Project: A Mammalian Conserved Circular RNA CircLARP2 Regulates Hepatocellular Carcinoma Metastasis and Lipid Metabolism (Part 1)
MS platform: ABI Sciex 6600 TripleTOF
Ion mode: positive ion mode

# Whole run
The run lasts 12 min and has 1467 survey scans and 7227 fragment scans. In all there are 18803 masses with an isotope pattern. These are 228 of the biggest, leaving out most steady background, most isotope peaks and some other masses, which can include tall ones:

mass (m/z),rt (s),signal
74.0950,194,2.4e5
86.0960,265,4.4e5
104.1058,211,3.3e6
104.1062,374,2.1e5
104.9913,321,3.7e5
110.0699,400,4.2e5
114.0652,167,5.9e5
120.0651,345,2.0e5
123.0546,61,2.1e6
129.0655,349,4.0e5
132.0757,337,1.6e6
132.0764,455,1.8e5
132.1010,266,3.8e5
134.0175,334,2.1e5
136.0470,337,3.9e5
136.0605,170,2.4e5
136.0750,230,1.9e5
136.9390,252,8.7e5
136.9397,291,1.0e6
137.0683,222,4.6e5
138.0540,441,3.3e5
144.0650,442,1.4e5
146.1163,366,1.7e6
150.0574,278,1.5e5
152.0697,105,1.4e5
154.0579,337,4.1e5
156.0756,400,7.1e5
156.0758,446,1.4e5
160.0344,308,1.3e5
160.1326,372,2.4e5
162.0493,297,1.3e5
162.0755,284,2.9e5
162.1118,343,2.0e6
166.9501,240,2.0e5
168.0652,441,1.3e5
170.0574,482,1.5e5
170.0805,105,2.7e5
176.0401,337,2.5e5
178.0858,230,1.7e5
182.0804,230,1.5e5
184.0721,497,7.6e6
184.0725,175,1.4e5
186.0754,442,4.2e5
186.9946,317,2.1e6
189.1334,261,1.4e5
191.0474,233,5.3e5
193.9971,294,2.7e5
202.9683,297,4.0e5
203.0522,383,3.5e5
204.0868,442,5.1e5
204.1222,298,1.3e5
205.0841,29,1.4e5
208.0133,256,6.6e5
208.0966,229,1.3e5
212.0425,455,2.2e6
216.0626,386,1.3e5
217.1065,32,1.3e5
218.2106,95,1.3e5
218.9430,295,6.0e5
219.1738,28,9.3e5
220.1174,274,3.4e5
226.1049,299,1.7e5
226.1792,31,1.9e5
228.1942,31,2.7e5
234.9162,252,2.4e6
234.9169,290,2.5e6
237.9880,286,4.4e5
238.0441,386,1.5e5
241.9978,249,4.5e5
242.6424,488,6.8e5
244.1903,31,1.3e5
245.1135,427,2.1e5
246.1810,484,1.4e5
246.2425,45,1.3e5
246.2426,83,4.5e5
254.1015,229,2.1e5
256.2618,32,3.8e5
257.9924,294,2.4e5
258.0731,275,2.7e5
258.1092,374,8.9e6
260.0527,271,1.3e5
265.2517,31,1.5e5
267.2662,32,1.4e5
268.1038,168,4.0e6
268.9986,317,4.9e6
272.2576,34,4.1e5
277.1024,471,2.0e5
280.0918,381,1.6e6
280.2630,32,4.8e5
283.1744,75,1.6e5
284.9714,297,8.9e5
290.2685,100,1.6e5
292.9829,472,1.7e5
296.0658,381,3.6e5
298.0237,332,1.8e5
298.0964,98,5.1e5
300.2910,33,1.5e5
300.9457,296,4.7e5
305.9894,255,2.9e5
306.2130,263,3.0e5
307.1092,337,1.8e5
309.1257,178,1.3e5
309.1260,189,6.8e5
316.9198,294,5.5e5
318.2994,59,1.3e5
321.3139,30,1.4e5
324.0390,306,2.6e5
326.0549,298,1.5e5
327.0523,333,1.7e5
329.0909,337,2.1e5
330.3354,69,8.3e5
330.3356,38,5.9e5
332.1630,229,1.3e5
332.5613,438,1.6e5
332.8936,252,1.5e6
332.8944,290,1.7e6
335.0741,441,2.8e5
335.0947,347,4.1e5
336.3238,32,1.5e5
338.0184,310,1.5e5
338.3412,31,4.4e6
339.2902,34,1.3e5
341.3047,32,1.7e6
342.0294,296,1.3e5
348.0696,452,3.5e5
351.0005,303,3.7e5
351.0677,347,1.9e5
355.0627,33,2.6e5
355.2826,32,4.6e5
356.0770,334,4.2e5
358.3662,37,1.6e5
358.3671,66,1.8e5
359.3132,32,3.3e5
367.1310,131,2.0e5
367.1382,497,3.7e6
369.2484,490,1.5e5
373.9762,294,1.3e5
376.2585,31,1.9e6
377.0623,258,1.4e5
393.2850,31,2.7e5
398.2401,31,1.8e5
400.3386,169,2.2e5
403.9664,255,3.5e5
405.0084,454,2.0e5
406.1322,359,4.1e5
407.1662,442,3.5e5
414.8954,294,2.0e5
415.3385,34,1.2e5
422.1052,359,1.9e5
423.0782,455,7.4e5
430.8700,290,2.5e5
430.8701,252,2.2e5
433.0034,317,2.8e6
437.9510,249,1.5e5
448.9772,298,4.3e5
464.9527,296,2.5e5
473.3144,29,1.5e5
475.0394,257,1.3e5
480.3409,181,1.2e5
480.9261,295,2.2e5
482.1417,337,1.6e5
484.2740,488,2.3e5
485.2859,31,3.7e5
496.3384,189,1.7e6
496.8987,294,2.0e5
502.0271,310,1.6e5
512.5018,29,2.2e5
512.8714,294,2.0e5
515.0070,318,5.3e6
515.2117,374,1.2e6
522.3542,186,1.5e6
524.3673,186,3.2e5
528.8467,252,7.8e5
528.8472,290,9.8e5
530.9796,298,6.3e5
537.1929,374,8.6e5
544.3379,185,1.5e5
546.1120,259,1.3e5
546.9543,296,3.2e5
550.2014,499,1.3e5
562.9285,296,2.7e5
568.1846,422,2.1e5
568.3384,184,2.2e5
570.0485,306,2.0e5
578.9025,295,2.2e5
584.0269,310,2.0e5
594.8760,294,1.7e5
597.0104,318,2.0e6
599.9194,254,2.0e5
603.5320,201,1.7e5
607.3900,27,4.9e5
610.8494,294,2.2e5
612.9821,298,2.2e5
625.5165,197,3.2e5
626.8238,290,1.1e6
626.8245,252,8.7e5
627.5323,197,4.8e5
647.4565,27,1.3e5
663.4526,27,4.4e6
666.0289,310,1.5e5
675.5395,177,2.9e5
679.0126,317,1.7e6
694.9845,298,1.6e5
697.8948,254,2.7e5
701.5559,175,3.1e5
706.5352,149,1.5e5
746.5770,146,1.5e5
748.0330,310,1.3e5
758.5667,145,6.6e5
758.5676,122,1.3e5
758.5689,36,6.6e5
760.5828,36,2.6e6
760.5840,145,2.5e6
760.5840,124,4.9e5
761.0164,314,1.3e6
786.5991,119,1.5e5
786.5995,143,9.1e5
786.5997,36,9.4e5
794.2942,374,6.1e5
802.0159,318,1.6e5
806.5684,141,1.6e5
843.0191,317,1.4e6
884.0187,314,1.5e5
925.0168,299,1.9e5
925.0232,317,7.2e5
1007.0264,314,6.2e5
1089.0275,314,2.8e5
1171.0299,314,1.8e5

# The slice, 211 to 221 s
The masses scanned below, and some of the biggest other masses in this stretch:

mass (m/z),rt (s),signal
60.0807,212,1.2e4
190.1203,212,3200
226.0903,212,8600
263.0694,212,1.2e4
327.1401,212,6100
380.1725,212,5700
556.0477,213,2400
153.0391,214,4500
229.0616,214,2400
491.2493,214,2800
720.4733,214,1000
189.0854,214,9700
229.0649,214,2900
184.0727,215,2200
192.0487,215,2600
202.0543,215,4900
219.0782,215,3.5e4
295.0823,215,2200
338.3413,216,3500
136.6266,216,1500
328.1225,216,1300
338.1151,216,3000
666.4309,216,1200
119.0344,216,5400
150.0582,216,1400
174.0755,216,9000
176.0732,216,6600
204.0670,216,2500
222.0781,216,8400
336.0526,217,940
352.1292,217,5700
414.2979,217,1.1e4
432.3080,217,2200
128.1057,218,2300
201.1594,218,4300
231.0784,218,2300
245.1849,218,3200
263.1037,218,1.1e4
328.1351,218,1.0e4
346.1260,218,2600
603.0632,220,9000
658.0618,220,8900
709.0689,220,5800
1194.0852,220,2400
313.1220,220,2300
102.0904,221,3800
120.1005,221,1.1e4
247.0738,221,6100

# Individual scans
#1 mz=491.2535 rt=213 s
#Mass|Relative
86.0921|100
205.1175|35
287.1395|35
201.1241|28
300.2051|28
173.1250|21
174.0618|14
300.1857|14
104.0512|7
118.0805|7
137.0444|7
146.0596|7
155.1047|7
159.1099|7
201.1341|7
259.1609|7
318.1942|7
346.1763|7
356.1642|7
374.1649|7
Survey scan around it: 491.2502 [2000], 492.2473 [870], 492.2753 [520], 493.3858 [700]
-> Likely formula C21H38N4O7S ([M+H]+, ion C21H39N4O7S+).
Structure candidates for C21H38N4O7S [M+H]+, most likely first:
  CSCCC(NC(C)=O)C(=O)NC(CC(C)C)C(=O)NC(CO)C(=O)NC(C(=O)O)C(C)C (in silico): 17%
  something else: 83%
Annotated peaks:
  m/z 146.0596 C9H8NO+
  m/z 201.1241 C9H17N2O3+
  m/z 201.1341 C8H17N4O2+
  m/z 205.1175 C8H17N2O4+
  m/z 300.2051 C18H26N3O+
  m/z 356.1642 C16H26N3O4S+

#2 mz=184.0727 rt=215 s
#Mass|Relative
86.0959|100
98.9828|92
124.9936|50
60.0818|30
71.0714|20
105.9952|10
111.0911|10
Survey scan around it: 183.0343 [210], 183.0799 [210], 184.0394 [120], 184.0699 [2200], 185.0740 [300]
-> Composition C5H15NO4P+; not identified further.
Annotated peaks:
  m/z 60.0818 C3H10N+
  m/z 86.0959 C5H12N+
  m/z 98.9828 H4O4P+

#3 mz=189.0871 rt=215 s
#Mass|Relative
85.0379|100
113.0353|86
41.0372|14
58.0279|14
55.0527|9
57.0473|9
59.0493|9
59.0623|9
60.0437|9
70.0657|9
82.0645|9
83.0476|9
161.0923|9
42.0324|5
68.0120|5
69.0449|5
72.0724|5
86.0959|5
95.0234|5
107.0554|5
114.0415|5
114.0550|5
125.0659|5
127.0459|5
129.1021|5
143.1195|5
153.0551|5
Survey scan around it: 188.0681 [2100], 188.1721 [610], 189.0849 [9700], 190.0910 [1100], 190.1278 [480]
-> Ion formula probably C7H13N2O4+.
Annotated peaks:
  m/z 41.0372 C3H5+
  m/z 42.0324 C2H4N+
  m/z 58.0279 C2H4NO+
  m/z 59.0493 C3H7O+
  m/z 60.0437 C2H6NO+
  m/z 68.0120 C3H2NO+
  m/z 69.0449 C3H5N2+
  m/z 70.0657 C4H8N+
  m/z 82.0645 C5H8N+
  m/z 86.0959 C5H12N+
  m/z 95.0234 C4H3N2O+
  m/z 113.0353 C4H5N2O2+
  m/z 114.0550 C5H8NO2+
  m/z 161.0923 C6H13N2O3+

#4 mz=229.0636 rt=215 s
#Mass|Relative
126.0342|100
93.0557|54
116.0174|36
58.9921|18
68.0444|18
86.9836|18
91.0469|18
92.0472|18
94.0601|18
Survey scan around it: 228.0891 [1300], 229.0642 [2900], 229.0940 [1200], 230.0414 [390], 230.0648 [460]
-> Ranked ion formulas (unconfirmed): C9H13N2O3S+ 0.33.

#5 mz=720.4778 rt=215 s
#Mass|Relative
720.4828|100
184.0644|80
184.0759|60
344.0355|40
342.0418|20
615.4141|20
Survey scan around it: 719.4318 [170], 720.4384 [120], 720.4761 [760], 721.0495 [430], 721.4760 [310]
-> Likely formula C37H70NO10P ([M+H]+, ion C37H71NO10P+). This scan alone may not settle the call. The spectrum may be mixed.
Annotated peaks:
  m/z 184.0759 C12H10NO+
  m/z 720.4828 C37H71NO10P+ precursor

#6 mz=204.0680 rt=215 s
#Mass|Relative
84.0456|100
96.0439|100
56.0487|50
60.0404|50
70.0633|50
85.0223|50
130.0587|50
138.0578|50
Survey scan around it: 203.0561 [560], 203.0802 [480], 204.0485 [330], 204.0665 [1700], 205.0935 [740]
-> Ion formula probably C8H14NO3S+. This ion alone may not settle the call.

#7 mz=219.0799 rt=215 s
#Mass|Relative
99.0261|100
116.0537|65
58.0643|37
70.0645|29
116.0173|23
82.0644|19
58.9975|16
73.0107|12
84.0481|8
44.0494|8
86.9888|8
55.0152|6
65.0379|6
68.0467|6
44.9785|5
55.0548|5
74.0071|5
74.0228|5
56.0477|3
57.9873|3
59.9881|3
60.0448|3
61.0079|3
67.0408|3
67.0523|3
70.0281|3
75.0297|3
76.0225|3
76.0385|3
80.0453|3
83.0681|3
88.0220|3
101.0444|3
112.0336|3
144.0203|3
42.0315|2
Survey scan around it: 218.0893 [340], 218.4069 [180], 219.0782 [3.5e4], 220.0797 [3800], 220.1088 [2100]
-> Likely formula C8H14N2O3S ([M+H]+, ion C8H15N2O3S+).
Structure candidates for C8H14N2O3S [M+H]+, most likely first:
  CC1(C)NC(C(=O)NCC(=O)O)CS1 (in silico): 11%
  CCC1NC(C(=O)NCC(=O)O)CS1 (in silico): 6%
  C=CCSCC(N)C(=O)NCC(=O)O (in silico): 3%
  something else: 80%
Annotated peaks:
  m/z 44.0494 C2H6N+
  m/z 44.9785 CHS+
  m/z 55.0548 C4H7+
  m/z 58.0643 C3H8N+
  m/z 65.0379 C5H5+
  m/z 70.0645 C4H8N+
  m/z 73.0107 C3H5S+
  m/z 74.0228 C2H4NO2+
  m/z 82.0644 C5H8N+
  m/z 86.9888 C3H3OS+
  m/z 99.0261 C5H7S+
  m/z 116.0173 C4H6NOS+
  m/z 116.0537 C5H10NS+

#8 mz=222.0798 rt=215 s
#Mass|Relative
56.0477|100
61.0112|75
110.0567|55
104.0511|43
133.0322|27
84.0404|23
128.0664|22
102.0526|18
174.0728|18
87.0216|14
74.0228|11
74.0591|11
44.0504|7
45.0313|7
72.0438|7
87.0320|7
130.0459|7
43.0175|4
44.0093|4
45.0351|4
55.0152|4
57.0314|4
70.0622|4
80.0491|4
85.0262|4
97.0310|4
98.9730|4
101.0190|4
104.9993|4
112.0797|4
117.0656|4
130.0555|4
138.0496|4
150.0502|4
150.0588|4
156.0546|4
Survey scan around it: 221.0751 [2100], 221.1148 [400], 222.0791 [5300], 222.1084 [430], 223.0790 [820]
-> Likely formula C8H15NO4S ([M+H]+, ion C8H16NO4S+).

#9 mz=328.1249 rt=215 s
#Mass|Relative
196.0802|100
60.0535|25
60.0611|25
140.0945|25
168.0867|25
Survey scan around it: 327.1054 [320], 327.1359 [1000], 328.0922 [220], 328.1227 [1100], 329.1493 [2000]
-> No annotation.

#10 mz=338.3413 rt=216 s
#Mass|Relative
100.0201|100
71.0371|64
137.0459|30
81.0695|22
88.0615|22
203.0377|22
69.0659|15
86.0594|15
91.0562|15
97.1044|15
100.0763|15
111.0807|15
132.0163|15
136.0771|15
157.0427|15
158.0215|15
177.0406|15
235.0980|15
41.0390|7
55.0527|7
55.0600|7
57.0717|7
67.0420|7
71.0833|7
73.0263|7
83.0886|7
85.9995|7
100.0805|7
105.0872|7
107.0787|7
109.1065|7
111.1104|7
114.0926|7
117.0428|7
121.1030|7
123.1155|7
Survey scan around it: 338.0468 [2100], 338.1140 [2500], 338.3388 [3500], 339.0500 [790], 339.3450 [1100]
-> Ion formula probably C22H44NO+. This scan alone may not settle the call. Some main peaks are unassigned, so the spectrum may be mixed. The spectrum may be mixed.

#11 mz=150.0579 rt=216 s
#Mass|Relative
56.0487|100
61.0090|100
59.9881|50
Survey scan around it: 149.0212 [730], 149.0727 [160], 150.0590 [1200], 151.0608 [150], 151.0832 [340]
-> Tentatively Methionine, CSCCC(N)C(=O)O or a related isomer (C5H11NO2S, [M+H]+). Some main peaks are unassigned, so the spectrum may be mixed.

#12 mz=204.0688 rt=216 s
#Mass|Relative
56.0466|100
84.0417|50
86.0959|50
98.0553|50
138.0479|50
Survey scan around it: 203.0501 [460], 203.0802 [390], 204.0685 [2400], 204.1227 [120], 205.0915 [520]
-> Composition C8H14NO3S+; not identified further. This ion alone may not settle the call.

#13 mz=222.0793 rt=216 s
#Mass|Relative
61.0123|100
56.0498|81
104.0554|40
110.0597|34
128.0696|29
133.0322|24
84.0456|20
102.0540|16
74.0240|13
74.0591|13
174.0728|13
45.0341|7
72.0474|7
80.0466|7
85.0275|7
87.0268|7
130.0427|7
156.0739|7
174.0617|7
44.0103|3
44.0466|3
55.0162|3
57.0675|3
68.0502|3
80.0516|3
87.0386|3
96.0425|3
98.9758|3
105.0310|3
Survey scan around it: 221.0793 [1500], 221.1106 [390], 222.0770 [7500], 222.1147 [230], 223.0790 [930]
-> Likely formula C8H15NO4S ([M+H]+, ion C8H16NO4S+).
Structure candidates for C8H15NO4S [M+H]+, most likely first:
  N-lactoyl-Methionine, CSCCC(NC(=O)C(C)O)C(=O)O: 10%
  something else: 90%
Annotated peaks:
  m/z 45.0341 C2H5O+
  m/z 56.0498 C3H6N+
  m/z 74.0240 C2H4NO2+
  m/z 74.0591 C3H8NO+
  m/z 85.0275 C4H5O2+
  m/z 87.0268 C4H7S+
  m/z 102.0540 C4H8NO2+
  m/z 110.0597 C6H8NO+
  m/z 128.0696 C6H10NO2+
  m/z 133.0322 C5H9O2S+

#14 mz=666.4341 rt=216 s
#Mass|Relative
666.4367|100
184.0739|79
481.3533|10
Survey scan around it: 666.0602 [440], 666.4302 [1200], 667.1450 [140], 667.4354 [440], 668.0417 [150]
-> Ion formula probably C33H65NO10P+. This scan alone may not settle the call.
Annotated peaks:
  m/z 481.3533 C28H49O6+
  m/z 666.4367 C33H65NO10P+ precursor

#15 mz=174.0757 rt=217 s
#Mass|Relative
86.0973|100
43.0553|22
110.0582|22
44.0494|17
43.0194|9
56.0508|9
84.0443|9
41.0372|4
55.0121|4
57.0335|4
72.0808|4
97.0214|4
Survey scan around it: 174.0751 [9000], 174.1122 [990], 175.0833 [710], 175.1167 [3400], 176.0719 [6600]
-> Ranked ion formulas (unconfirmed): C7H12NO4+ 0.81. Under C7H12NO4+: fragment formulas: 86.0973 C5H12N+, 84.0443 C4H6NO+, 72.0808 C4H10N+, 57.0335 C3H5O+, 44.0494 C2H6N+, 43.0553 C3H7+, 41.0372 C3H5+.

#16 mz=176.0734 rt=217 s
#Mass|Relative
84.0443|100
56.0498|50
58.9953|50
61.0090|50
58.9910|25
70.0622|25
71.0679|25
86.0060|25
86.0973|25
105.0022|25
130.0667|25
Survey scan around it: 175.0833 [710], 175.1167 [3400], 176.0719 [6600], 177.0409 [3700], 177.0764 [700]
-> Composition C7H14NO2S+; not identified further.
Annotated peaks:
  m/z 56.0498 C3H6N+
  m/z 58.9953 C2H3S+
  m/z 84.0443 C4H6NO+
  m/z 86.0060 C3H4NS+
  m/z 86.0973 C5H12N+

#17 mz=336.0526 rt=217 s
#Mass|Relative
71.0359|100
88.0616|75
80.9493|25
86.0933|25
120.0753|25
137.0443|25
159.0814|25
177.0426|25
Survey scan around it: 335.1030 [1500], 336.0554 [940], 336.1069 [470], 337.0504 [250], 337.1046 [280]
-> [M+K]+ of C11H15N5O3S; best candidate, uncertain: 5'-methylthioadenosine, CSCC1OC(n2cnc3c(N)ncnc32)C(O)C1O. This ion alone may not settle the call.
Annotated peaks:
  m/z 120.0753 C3H10N3O2+
  m/z 137.0443 C5H5N4O+

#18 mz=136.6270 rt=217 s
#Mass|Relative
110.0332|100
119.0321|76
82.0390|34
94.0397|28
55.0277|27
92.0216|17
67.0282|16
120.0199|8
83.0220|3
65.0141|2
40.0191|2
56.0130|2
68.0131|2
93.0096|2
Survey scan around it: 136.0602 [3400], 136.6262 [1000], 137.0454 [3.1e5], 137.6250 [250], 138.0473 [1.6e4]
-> No annotation. The spectrum may be mixed.

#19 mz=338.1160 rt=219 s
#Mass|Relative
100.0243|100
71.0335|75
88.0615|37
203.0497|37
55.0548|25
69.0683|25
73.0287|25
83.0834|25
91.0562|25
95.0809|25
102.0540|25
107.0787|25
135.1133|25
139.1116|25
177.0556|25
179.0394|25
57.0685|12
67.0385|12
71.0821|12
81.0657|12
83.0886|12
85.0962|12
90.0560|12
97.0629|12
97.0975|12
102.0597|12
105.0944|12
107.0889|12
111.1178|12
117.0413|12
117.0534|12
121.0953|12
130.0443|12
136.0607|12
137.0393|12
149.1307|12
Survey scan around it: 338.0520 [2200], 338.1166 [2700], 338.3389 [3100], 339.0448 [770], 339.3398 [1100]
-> Ion formula probably C15H20N3O4S+. The call may need more than this one scan. The spectrum may be mixed.

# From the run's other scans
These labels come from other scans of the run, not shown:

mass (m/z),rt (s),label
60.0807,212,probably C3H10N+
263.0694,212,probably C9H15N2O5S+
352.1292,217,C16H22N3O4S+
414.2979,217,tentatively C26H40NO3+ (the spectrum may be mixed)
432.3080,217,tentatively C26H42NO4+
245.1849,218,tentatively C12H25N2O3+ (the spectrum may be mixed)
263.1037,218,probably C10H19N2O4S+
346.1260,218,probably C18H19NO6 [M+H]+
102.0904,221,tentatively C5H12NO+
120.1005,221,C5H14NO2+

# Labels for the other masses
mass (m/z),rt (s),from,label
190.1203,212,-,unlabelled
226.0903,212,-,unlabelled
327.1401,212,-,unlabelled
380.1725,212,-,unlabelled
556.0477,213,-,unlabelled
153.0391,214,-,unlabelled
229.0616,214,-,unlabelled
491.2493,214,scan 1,probably C21H38N4O7S [M+H]+
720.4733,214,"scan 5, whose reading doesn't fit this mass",unlabelled
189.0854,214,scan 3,tentatively C7H13N2O4+
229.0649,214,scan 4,unlabelled
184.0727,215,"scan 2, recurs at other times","C5H15NO4P+ (perhaps background, or a peak's tail)"
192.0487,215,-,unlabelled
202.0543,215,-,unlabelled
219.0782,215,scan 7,probably C8H14N2O3S [M+H]+
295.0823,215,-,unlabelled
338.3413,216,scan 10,tentatively C22H44NO+ (the spectrum may be mixed)
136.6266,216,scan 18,unlabelled
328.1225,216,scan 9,unlabelled
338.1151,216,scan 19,tentatively C15H20N3O4S+ (the spectrum may be mixed)
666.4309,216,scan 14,tentatively C33H65NO10P+
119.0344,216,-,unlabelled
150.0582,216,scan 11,"tentatively Methionine or an isomer, C5H11NO2S [M+H]+ (the spectrum may be mixed)"
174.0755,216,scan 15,unlabelled
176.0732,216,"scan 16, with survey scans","probably an isotope peak of 174.0755, and not the ion that its scan alone suggests"
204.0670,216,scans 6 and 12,tentatively C8H14NO3S+
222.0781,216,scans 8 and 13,probably C8H15NO4S [M+H]+
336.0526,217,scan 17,"tentatively 5'-methylthioadenosine, C11H15N5O3S [M+K]+"
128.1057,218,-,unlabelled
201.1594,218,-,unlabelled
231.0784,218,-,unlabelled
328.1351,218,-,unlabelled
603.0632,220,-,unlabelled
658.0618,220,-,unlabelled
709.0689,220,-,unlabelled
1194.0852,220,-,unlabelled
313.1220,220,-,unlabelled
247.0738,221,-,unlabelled